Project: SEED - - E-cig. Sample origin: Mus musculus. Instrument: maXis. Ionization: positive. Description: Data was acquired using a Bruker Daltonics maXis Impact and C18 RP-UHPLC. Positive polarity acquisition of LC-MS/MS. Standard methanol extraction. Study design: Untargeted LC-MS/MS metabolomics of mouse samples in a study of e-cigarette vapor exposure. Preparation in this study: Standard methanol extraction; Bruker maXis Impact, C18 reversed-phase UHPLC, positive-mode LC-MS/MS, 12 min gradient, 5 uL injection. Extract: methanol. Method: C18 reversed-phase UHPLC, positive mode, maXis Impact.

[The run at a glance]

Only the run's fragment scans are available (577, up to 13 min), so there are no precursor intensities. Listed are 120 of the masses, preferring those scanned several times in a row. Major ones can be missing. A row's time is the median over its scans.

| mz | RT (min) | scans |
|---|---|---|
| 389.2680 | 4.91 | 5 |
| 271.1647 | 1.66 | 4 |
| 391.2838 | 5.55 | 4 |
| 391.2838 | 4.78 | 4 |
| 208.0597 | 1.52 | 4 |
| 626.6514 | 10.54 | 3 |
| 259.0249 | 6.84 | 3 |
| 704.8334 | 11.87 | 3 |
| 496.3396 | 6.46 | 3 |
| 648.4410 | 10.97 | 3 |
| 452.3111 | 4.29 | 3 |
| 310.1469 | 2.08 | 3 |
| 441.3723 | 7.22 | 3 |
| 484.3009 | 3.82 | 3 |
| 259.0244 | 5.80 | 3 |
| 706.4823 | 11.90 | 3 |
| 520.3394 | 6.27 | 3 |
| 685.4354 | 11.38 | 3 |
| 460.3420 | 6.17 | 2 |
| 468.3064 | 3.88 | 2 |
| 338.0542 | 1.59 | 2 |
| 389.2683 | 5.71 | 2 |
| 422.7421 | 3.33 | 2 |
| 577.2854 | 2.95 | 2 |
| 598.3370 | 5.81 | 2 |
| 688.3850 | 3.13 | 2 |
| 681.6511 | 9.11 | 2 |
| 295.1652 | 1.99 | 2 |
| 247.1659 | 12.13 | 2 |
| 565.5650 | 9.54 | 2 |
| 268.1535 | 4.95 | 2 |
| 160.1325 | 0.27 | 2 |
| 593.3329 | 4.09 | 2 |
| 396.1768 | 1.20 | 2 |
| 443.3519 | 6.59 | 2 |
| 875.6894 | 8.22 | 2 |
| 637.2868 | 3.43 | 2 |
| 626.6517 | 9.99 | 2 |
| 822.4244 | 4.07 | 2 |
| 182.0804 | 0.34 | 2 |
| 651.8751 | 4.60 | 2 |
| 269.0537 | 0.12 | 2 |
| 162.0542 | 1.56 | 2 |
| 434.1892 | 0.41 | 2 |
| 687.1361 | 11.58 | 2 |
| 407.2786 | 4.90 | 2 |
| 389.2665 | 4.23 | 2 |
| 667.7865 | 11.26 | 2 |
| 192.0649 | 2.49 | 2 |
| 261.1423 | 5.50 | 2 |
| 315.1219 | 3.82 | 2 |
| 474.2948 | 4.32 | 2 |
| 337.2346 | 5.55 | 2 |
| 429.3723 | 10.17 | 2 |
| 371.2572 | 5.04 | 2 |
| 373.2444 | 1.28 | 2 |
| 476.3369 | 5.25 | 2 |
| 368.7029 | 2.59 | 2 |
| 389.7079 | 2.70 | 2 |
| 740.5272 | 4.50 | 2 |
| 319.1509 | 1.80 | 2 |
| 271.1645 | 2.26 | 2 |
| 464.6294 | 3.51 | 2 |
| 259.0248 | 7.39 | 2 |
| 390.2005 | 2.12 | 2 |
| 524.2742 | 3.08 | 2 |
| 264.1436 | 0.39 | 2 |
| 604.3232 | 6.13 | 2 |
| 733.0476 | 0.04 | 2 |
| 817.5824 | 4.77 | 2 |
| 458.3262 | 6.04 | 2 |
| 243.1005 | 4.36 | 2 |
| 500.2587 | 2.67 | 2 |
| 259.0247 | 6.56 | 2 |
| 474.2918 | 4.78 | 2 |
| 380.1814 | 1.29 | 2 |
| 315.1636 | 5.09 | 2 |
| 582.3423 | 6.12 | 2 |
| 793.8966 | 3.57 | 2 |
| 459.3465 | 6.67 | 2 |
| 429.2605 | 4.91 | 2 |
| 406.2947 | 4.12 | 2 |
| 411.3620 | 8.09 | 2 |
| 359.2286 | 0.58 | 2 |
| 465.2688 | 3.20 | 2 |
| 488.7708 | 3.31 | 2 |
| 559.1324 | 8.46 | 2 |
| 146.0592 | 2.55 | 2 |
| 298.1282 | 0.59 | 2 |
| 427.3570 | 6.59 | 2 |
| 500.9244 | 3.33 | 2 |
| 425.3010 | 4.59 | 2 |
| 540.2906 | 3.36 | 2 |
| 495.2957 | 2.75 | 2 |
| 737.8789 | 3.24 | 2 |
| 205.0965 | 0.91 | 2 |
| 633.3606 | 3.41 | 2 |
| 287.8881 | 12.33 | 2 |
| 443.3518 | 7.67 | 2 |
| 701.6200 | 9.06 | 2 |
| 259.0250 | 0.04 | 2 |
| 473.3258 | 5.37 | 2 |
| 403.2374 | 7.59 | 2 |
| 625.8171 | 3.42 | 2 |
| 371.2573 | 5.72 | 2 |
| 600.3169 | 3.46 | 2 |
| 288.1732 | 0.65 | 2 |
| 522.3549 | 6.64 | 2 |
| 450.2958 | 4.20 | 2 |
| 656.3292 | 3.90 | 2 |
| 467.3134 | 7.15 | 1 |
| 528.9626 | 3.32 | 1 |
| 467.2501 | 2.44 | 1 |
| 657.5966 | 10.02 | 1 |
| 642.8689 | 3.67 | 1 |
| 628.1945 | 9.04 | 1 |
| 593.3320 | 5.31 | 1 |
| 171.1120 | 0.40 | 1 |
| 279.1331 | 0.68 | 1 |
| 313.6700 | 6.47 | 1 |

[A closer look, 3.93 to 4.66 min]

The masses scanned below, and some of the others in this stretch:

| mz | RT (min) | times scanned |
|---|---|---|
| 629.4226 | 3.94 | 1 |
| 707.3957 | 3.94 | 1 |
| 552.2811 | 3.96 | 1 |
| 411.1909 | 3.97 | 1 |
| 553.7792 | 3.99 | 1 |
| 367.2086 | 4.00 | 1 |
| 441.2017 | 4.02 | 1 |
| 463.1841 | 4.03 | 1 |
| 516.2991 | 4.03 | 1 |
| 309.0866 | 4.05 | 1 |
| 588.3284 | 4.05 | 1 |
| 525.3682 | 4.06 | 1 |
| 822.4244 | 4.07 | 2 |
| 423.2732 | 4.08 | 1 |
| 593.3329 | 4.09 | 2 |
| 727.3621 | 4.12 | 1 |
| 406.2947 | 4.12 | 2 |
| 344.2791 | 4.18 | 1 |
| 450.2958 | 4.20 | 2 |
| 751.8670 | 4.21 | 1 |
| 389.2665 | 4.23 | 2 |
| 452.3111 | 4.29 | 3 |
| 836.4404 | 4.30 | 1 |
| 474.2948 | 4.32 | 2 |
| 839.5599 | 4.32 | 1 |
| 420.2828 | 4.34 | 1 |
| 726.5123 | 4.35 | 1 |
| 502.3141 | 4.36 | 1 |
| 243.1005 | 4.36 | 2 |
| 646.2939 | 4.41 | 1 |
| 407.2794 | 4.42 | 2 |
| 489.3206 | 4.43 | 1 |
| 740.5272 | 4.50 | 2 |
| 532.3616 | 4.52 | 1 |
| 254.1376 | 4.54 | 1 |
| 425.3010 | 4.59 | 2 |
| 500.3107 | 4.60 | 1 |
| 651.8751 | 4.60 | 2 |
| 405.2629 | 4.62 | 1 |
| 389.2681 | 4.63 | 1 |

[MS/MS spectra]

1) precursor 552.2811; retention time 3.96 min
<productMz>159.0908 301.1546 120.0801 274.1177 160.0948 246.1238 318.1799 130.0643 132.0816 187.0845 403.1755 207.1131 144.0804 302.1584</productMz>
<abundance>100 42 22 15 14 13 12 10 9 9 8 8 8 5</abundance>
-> Ion C29H38N5O6+, likely [M+H]+ of C29H37N5O6; structure open. Confidence 0.97. Likely class: Polypeptides.
Assigned peaks: m/z 120.0801 C8H10N+; m/z 130.0643 C9H8N+; m/z 144.0804 C10H10N+; m/z 159.0908 C10H11N2+; m/z 187.0845 C11H11N2O+; m/z 246.1238 C15H18O3+•; m/z 274.1177 C14H16N3O3+; m/z 301.1546 C20H19N3+•; m/z 318.1799 C17H24N3O3+

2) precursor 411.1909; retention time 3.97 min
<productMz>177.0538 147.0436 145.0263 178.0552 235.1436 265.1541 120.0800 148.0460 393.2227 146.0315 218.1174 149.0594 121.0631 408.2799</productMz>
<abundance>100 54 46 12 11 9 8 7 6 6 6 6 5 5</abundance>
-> Likely COc1cc(C=CC(=O)NCCCCNC(=O)C=Cc2ccc(O)cc2)ccc1O (C23H26N2O5, [M+H]+). Confidence 0.71.
Chance of each structure for C23H26N2O5 [M+H]+: 0.71 COc1cc(C=CC(=O)NCCCCNC(=O)C=Cc2ccc(O)cc2)ccc1O; 0.04 Coumaroyl feruloylputrescine, COc1cc(C=CC(=O)N(CCCCN)C(=O)C=Cc2ccc(O)cc2)ccc1O; 0.25 something else
Assigned peaks: m/z 120.0800 C8H10N+; m/z 121.0631 C8H9O+ (piece *C=Cc1ccc(O)cc1); m/z 147.0436 C9H7O2+ coumaroyl acylium; m/z 149.0594 C9H9O2+; m/z 177.0538 C10H9O3+ feruloyl acylium; m/z 218.1174 C13H16NO2+ (piece *CCCCNC(=O)C=Cc1ccc(O)cc1); m/z 235.1436 C13H19N2O2+ (piece *NCCCCNC(=O)C=Cc1ccc(O)cc1); m/z 265.1541 C14H21N2O3+ (loss of C9H6O2)

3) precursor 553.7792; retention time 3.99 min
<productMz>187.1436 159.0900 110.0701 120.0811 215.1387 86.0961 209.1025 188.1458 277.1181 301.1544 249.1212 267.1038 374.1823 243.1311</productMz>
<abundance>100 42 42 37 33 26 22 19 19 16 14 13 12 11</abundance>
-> By mass alone: 159.0900 C10H11N2+, 110.0701 C5H8N3+, 86.0961 C5H12N+.

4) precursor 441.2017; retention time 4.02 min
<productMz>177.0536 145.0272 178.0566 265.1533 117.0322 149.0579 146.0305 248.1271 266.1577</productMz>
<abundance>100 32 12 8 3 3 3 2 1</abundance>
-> Formula C24H28N2O6, ion [M+H]+. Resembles Diferuloyl putrescine (Oc1ccc(C=CC(=O)NCCCCNC(=O)C=Cc2ccc(O)c(OC)c2)cc1OC) but not peak for peak; possibly an isomer.
Assigned peaks: m/z 117.0322 C8H5O+; m/z 145.0272 C9H5O2+; m/z 149.0579 C9H9O2+; m/z 177.0536 C10H9O3+; m/z 248.1271 C14H18NO3+ (loss of C10H11NO3); m/z 265.1533 C14H21N2O3+ (loss of C10H8O3)

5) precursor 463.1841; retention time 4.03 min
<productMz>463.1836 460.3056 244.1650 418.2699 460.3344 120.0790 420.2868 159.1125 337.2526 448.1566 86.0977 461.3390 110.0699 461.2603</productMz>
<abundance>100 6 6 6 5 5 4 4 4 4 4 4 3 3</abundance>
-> Elutes with scan 4, and together they fit one molecule, C24H28N2O6, as [M+H]+ there and [M+Na]+ here. So this ion is probably C24H28N2NaO6+.

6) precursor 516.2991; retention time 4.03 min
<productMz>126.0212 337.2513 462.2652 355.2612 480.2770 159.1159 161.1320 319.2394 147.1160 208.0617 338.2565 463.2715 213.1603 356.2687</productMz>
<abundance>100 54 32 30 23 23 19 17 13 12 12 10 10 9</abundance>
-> Ion C26H46NO7S+, likely [M+H]+ of C26H45NO7S; structure open. Confidence 0.97.
Assigned peaks: m/z 126.0212 C2H8NO3S+; m/z 147.1160 C11H15+; m/z 159.1159 C12H15+; m/z 161.1320 C12H17+; m/z 208.0617 C7H14NO4S+; m/z 319.2394 C24H31+; m/z 337.2513 C24H33O+; m/z 355.2612 C24H35O2+; m/z 462.2652 C26H40NO4S+ (loss of 3 H2O); m/z 480.2770 C26H42NO5S+ (loss of 2 H2O)

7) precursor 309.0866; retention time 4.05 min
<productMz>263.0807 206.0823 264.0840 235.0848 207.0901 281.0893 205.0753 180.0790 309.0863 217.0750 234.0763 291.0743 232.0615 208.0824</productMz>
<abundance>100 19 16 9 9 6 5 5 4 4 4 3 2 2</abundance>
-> Likely Flazin, O=C(O)c1cc2c([nH]c3ccccc32)c(-c2ccc(CO)o2)n1 (C17H12N2O4, [M+H]+). Confidence 0.81.
Chance of each structure for C17H12N2O4 [M+H]+: 0.81 Flazin, O=C(O)c1cc2c([nH]c3ccccc32)c(-c2ccc(CO)o2)n1; 0.19 something else
Assigned peaks: m/z 180.0790 C13H10N+ (loss of C4H3NO4); m/z 205.0753 C14H9N2+ (loss of C3H4O4); m/z 206.0823 C14H10N2+•; m/z 207.0901 C14H11N2+ (loss of C3H2O4); m/z 217.0750 C15H9N2+ (loss of C2H4O4); m/z 235.0848 C15H11N2O+ (loss of C2H2O3); m/z 263.0807 C16H11N2O2+ (loss of CH2O2); m/z 281.0893 C16H13N2O3+ (loss of CO); m/z 309.0863 precursor

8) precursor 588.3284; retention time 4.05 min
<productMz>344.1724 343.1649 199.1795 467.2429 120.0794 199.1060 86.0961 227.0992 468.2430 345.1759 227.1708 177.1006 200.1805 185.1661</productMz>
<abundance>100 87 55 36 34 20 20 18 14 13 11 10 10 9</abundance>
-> By mass alone: 120.0794 C8H10N+, 86.0961 C5H12N+.

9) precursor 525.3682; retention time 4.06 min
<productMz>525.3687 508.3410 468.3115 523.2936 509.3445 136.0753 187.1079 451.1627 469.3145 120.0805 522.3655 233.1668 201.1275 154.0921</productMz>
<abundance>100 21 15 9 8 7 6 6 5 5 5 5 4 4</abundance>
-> Ion formula probably C32H49N2O4+.

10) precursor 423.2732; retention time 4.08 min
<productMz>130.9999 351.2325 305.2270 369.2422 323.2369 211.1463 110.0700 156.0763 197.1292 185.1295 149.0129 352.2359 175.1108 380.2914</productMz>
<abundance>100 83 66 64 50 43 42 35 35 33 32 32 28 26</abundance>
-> Ion C24H39O6+, likely [M+H]+ of C24H38O6; structure open.

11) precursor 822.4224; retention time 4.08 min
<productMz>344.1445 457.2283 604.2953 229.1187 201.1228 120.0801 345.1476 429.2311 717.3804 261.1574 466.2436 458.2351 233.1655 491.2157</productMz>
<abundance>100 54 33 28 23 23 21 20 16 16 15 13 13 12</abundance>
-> Ion C38H60N7O13+, likely [M+H]+ of C38H59N7O13; structure open. Confidence 0.75.
Assigned peaks: m/z 120.0801 C8H10N+; m/z 201.1228 C9H17N2O3+; m/z 229.1187 C11H13N6+; m/z 261.1574 C15H21N2O2+; m/z 491.2157 C16H35N4O13+; m/z 717.3804 C35H53N6O10+ (loss of C3H7NO3)

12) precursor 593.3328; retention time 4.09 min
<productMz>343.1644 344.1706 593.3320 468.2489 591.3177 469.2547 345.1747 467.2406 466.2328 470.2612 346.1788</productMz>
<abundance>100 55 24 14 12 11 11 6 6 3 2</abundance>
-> Ion C33H45N4O6+, likely [M+H]+ of C33H44N4O6; structure open. Confidence 0.88.
Chance of each structure for C33H44N4O6 [M+H]+: 0.12 CCC1=C(C)C(=O)NC1CC1=NC(=Cc2[nH]c(CC3NC(=O)C(CC)C3C)c(C)c2CCC(=O)O)C(CCC(=O)O)=C1C (in silico); 0.04 CCC=C(C)C(Cc1[nH]c(C=C2N=C(CC3NC(=O)C(C)=C3CC)C(C)=C2CCC(=O)O)c(CCC(=O)O)c1C)NC=O; 0.84 something else
Assigned peaks: m/z 343.1644 C19H23N2O4+; m/z 344.1706 C19H24N2O4+•; m/z 467.2406 C28H35O6+ (loss of C5H10N4); m/z 469.2547 C28H37O6+ (loss of C5H8N4); m/z 593.3320 precursor

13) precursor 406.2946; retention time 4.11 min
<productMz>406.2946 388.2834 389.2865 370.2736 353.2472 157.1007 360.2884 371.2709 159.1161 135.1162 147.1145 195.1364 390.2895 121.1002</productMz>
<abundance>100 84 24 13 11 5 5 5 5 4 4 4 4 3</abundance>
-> Ion C24H40NO4+, likely [M+H]+ of C24H39NO4; structure open. Confidence 0.78.
Chance of each structure for C24H39NO4 [M+H]+: 0.13 CC(CCC(=O)O)C1CCC2C3C(=NO)CC4CC(O)CCC4(C)C3CCC12C; 0.10 CC(CCC(=O)O)C1CCC2C3NC(=O)CC4CC(O)CCC4(C)C3CCC12C; 0.06 CC(CCC(=O)O)C1CCC2C3CCC4CC(O)CCC4(C)C3CC(=O)NC12C; 0.06 CC(CCC(=O)O)C1CCC2C3C(N)C(=O)C4CC(O)CCC4(C)C3CCC12C (in silico); 0.04 CC(CCC(=O)O)C1CCC2C1(C)CCC1C3(C)CCC(O)CC3CC(=O)C12N; 0.61 something else
Assigned peaks: m/z 121.1002 C9H13+; m/z 135.1162 C10H15+; m/z 157.1007 C12H13+; m/z 159.1161 C12H15+; m/z 195.1364 C12H19O2+; m/z 353.2472 C24H33O2+ (loss of 2 H2O + NH3); m/z 360.2884 C23H38NO2+ (loss of CH2O2); m/z 370.2736 C24H36NO2+ (loss of 2 H2O); m/z 388.2834 C24H38NO3+ (loss of H2O); m/z 406.2946 precursor

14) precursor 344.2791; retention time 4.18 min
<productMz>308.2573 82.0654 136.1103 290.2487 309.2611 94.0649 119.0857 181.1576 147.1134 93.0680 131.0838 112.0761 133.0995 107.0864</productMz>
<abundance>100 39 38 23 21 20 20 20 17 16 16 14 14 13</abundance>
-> Ion formula C19H38NO4+; adduct and structure open. Confidence 0.94.
Assigned peaks: m/z 82.0654 C5H8N+; m/z 94.0649 C6H8N+; m/z 119.0857 C9H11+; m/z 131.0838 C10H11+; m/z 133.0995 C10H13+; m/z 136.1103 C9H14N+; m/z 181.1576 C12H21O+ (loss of C7H17NO3); m/z 308.2573 C19H34NO2+ (loss of 2 H2O)

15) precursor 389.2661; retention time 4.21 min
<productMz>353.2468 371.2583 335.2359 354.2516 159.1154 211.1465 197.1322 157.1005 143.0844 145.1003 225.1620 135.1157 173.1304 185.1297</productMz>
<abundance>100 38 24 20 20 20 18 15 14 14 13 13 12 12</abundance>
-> Tentatively 7-Ketodeoxycholic acid, CC(CCC(=O)O)C1CCC2C3C(=O)CC4CC(O)CCC4(C)C3CC(O)C12C (C24H38O5, [M+H-H2O]+). Confidence 0.64. Likely class: Steroids and steroid derivatives.
Chance of each structure: 0.64 7-Ketodeoxycholic acid, CC(CCC(=O)O)C1CCC2C3C(=O)CC4CC(O)CCC4(C)C3CC(O)C12C as [M+H-H2O]+; 0.08 3,12-Diketocholanic acid, CC(CCC(=O)O)C1CCC2C3CCC4CC(=O)CCC4(C)C3CC(=O)C12C as [M+H]+; 0.28 something else
Assigned peaks: m/z 135.1157 C10H15+; m/z 143.0844 C11H11+; m/z 145.1003 C11H13+; m/z 157.1005 C12H13+; m/z 159.1154 C12H15+; m/z 197.1322 C15H17+ (loss of C9H20O4); m/z 211.1465 C16H19+ (loss of C8H18O4); m/z 225.1620 C17H21+ (loss of C7H16O4); m/z 335.2359 C24H31O+ (loss of 3 H2O); m/z 353.2468 C24H33O2+ (loss of 2 H2O)

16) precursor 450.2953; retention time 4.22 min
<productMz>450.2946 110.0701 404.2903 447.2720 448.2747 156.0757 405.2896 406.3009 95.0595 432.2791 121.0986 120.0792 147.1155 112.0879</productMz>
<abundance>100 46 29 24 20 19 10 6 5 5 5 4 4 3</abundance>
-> Ion C24H40N3O5+, likely [M+H]+ of C24H39N3O5; structure open. A better scan would help confirm this. Confidence 0.75.
Assigned peaks: m/z 95.0595 C5H7N2+; m/z 110.0701 C5H8N3+; m/z 120.0792 C8H10N+; m/z 147.1155 C11H15+; m/z 156.0757 C6H10N3O2+; m/z 404.2903 C23H38N3O3+ (loss of CH2O2); m/z 450.2946 precursor

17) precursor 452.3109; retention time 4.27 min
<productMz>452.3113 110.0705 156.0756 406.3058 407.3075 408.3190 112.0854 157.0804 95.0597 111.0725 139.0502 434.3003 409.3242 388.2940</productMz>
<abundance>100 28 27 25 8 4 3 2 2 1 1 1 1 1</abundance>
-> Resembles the [M+H]+ spectrum of FA 18:2 amide of histidine (m/z 418.3064); the precursor differs by +H2O2. That gives C24H41N3O5 ([M+H]+). Most simply two hydroxyls across a double bond, position undetermined. The link is tentative.
Assigned peaks: m/z 95.0597 C5H7N2+; m/z 110.0705 C5H8N3+; m/z 112.0854 C5H10N3+; m/z 156.0756 C6H10N3O2+; m/z 406.3058 C23H40N3O3+ (loss of CH2O2); m/z 434.3003 C24H40N3O4+ (loss of H2O); m/z 452.3113 precursor

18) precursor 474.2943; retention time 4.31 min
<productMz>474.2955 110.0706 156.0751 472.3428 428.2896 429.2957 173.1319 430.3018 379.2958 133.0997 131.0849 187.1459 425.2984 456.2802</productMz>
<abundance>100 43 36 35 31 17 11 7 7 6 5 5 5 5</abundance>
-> Comes out with scan 17, and together they fit one molecule, C24H41N3O5, as [M+H]+ there and [M+Na]+ here. Without that clue: Ion formula C26H40N3O5+; adduct and structure open. Confidence 0.93.
Assigned peaks: m/z 110.0706 C5H8N3+; m/z 131.0849 C10H11+; m/z 133.0997 C10H13+; m/z 156.0751 C6H10N3O2+; m/z 173.1319 C13H17+; m/z 187.1459 C14H19+; m/z 379.2958 C25H37N3+•; m/z 428.2896 C25H38N3O3+ (loss of CH2O2); m/z 429.2957 C25H39N3O3+•; m/z 456.2802 C26H38N3O4+ (loss of H2O); m/z 474.2955 precursor

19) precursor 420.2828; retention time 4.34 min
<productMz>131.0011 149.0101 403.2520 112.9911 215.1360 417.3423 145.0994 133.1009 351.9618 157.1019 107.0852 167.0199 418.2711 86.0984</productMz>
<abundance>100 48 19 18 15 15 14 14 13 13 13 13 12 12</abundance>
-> By mass alone: 145.0994 C11H13+, 133.1009 C10H13+, 107.0852 C8H11+.

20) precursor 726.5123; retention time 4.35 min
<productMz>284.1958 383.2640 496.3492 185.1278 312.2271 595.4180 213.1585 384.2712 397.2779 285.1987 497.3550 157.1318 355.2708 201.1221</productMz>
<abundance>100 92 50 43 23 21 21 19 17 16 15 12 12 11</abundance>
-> Ion C36H68N7O8+, likely [M+H]+ of C36H67N7O8; structure open. Confidence 0.92. Likely class: Carboxylic acids and derivatives.
Assigned peaks: m/z 157.1318 C8H17N2O+; m/z 185.1278 C9H17N2O2+; m/z 201.1221 C9H17N2O3+; m/z 213.1585 C11H21N2O2+; m/z 284.1958 C14H26N3O3+; m/z 312.2271 C16H30N3O3+; m/z 383.2640 C19H35N4O4+; m/z 496.3492 C27H48N2O6+•

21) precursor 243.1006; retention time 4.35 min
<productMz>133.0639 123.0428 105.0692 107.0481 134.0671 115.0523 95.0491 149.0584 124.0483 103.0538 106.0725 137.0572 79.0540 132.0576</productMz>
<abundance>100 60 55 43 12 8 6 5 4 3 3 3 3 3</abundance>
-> [M+H]+, C15H14O3, Oc1ccc(C2COc3cc(O)ccc3C2)cc1, Equol [level 2].
Assigned peaks: m/z 79.0540 C6H7+ (loss of C9H8O3); m/z 95.0491 C6H7O+ (piece *c1ccc(O)cc1); m/z 103.0538 C8H7+ (loss of C7H8O3); m/z 105.0692 C8H9+ (loss of C7H6O3); m/z 107.0481 C7H7O+ hydroxybenzyl; m/z 123.0428 C7H7O2+ (loss of C8H8O); m/z 133.0639 C9H9O+ (loss of C6H6O2); m/z 149.0584 C9H9O2+ (piece *C1COc2cc(O)ccc2C1)

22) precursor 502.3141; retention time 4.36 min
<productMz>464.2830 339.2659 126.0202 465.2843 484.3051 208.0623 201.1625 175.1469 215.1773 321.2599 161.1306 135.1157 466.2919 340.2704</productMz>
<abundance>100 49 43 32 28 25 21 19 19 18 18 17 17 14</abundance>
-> Losses from the precursor: 2 H2O to 466.2919. By mass alone: 161.1306 C12H17+, 135.1157 C10H15+.

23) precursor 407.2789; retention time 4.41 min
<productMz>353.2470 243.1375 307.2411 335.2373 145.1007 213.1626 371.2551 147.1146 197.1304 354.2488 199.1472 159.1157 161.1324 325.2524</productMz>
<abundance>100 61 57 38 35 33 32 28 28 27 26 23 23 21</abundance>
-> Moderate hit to 3-alpha-7-beta-12-keto, CC12CCC(O)CC1CC(O)C1C2CC(=O)C2(C)C(C(C)CCC(=O)O)CCC12; C24H38O5 as [M+H]+. The formula is firmer than the structure.
Assigned peaks: m/z 145.1007 C11H13+; m/z 159.1157 C12H15+; m/z 161.1324 C12H17+; m/z 197.1304 C15H17+; m/z 199.1472 C15H19+; m/z 213.1626 C16H21+ (loss of C8H18O5); m/z 307.2411 C23H31+; m/z 325.2524 C23H33O+; m/z 353.2470 C24H33O2+ (loss of 3 H2O); m/z 371.2551 C24H35O3+ (loss of 2 H2O)

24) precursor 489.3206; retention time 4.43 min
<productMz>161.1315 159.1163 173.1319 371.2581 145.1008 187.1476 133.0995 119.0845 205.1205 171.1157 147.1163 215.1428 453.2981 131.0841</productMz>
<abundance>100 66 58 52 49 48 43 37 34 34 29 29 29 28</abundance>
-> Ion C29H45O6+, likely [M+H]+ of C29H44O6; structure open. Confidence 0.79.
Chance of each structure for C29H44O6 [M+H]+: 0.28 CC1(C)CCC2(C(=O)O)CCC3=C(CCC4C3(C)CCC3C4(C)CC(O)C(O)C3(C)C(=O)O)C2C1; 0.72 something else
Assigned peaks: m/z 119.0845 C9H11+; m/z 131.0841 C10H11+; m/z 133.0995 C10H13+; m/z 145.1008 C11H13+; m/z 147.1163 C11H15+; m/z 159.1163 C12H15+; m/z 161.1315 C12H17+; m/z 171.1157 C13H15+; m/z 173.1319 C13H17+; m/z 187.1476 C14H19+; m/z 205.1205 C13H17O2+; m/z 215.1428 C15H19O+; m/z 453.2981 C29H41O4+ (loss of 2 H2O)

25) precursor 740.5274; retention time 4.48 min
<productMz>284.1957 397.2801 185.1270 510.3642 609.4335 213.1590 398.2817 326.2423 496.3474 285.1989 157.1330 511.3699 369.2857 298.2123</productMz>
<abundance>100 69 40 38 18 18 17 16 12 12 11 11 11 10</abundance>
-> Ion C37H70N7O8+, likely [M+H]+ of C37H69N7O8; structure open. Confidence 0.94.
Assigned peaks: m/z 157.1330 C8H17N2O+; m/z 185.1270 C9H17N2O2+; m/z 213.1590 C11H21N2O2+; m/z 284.1957 C14H26N3O3+; m/z 326.2423 C17H32N3O3+; m/z 496.3474 C25H46N5O5+; m/z 510.3642 C26H48N5O5+

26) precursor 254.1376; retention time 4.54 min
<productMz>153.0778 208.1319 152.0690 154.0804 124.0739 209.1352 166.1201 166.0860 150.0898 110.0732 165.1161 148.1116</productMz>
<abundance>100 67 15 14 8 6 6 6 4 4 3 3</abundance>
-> Ion C13H20NO4+, likely [M+H]+ of C13H19NO4; structure open. Confidence 0.77.
Assigned peaks: m/z 152.0690 C8H10NO2+ (loss of C5H10O2); m/z 153.0778 C8H11NO2+•; m/z 166.0860 C9H12NO2+ (loss of C4H8O2); m/z 208.1319 C12H18NO2+ (loss of CH2O2)

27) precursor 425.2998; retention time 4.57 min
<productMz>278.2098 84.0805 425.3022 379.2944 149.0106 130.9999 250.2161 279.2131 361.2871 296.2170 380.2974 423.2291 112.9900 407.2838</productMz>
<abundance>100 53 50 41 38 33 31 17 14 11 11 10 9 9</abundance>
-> Ranked ion formulas (unconfirmed): C23H41N2O5+, score 0.79. Top candidate: [M+H]+ of C23H40N2O5. Under C23H41N2O5+: fragments: 379.2944 C22H39N2O3+, 278.2098 C17H28NO2+, 250.2161 C16H28NO+, 84.0805 C5H10N+.

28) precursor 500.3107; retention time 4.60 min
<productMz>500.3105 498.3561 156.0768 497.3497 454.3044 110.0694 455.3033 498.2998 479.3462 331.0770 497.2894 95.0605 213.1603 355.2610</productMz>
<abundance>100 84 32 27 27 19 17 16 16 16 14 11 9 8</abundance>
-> Losses from the precursor: CH2O2 to 454.3044. By mass alone: 95.0605 C5H7N2+.

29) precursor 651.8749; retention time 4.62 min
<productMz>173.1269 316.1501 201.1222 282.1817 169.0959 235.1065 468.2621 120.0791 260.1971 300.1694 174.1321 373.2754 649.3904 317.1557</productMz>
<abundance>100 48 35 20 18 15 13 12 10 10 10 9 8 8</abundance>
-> By mass alone: 120.0791 C8H10N+.

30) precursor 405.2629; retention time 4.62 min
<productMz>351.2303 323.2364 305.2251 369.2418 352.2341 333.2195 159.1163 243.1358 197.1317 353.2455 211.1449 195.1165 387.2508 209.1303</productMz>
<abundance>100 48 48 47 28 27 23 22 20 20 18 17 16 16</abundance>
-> [M+H]+, C24H36O5, CC(CCC(=O)O)C1CCC2C3C(=O)CC4CC(O)CCC4(C)C3CC(=O)C12C, 3a-7,12-diketo-cholanic-acid [level 2].
Assigned peaks: m/z 159.1163 C12H15+; m/z 195.1165 C15H15+; m/z 197.1317 C15H17+; m/z 209.1303 C16H17+; m/z 243.1358 C16H19O2+ (loss of C8H18O3); m/z 305.2251 C23H29+; m/z 323.2364 C23H31O+; m/z 333.2195 C24H29O+; m/z 351.2303 C24H31O2+ (loss of 3 H2O); m/z 369.2418 C24H33O3+ (loss of 2 H2O); m/z 387.2508 C24H35O4+ (loss of H2O)

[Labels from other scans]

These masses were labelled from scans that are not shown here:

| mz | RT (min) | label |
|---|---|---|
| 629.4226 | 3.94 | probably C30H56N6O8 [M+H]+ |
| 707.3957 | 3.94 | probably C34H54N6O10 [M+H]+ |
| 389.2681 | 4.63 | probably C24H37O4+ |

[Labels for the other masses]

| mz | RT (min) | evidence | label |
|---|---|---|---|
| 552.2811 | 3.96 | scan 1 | probably C29H37N5O6 [M+H]+ |
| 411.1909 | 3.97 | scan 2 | likely COc1cc(C=CC(=O)NCCCCNC(=O)C=Cc2ccc(O)cc2)ccc1O, C23H26N2O5 [M+H]+ |
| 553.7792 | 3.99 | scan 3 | not assigned |
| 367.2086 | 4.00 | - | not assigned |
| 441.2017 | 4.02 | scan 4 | tentatively Diferuloyl putrescine or an isomer, C24H28N2O6 [M+H]+ |
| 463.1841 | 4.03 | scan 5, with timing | probably [M+Na]+ of the molecule that gives 441.2017 (tentatively Diferuloyl putrescine or an isomer) |
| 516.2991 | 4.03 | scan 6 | probably C26H45NO7S [M+H]+ |
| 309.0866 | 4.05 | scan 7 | likely Flazin, C17H12N2O4 [M+H]+ |
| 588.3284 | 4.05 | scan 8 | not assigned |
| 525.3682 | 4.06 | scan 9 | tentatively C32H49N2O4+ |
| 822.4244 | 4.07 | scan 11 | probably C38H59N7O13 [M+H]+ |
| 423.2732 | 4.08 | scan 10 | probably C24H38O6 [M+H]+ |
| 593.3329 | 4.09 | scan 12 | probably C33H44N4O6 [M+H]+ |
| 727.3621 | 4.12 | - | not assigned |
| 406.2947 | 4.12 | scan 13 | probably C24H39NO4 [M+H]+ |
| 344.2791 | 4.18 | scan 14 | C19H38NO4+ |
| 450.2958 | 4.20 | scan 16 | probably C24H39N3O5 [M+H]+ |
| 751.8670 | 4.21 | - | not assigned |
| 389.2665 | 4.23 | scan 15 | tentatively 7-Ketodeoxycholic acid, C24H38O5 [M+H-H2O]+ |
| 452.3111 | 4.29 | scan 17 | probably C24H41N3O5 [M+H]+ |
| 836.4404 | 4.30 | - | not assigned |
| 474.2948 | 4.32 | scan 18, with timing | C26H40N3O5+, though it may just be [M+Na]+ of the molecule that gives 452.3111 (C24H41N3O5) |
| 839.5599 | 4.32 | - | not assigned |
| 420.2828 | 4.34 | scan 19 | not assigned |
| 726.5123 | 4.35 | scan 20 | probably C36H67N7O8 [M+H]+ |
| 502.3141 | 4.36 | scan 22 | not assigned |
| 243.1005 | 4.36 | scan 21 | putatively Equol, C15H14O3 [M+H]+ |
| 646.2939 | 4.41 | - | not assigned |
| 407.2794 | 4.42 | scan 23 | tentatively 3-alpha-7-beta-12-keto or an isomer, C24H38O5 [M+H]+ |
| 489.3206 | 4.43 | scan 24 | probably C29H44O6 [M+H]+ |
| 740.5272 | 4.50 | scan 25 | probably C37H69N7O8 [M+H]+ |
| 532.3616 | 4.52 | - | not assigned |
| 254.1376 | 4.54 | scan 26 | probably C13H19NO4 [M+H]+ |
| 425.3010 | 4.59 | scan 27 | not assigned |
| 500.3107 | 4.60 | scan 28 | not assigned |
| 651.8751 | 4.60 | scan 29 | not assigned |
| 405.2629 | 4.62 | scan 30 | putatively 3a-7,12-diketo-cholanic-acid, C24H36O5 [M+H]+ |

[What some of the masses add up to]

- At 4.02 min, 2 masses probably come from one molecule, tentatively Diferuloyl putrescine or an isomer (C24H28N2O6): 441.2017 [M+H]+ and 463.1841 [M+Na]+.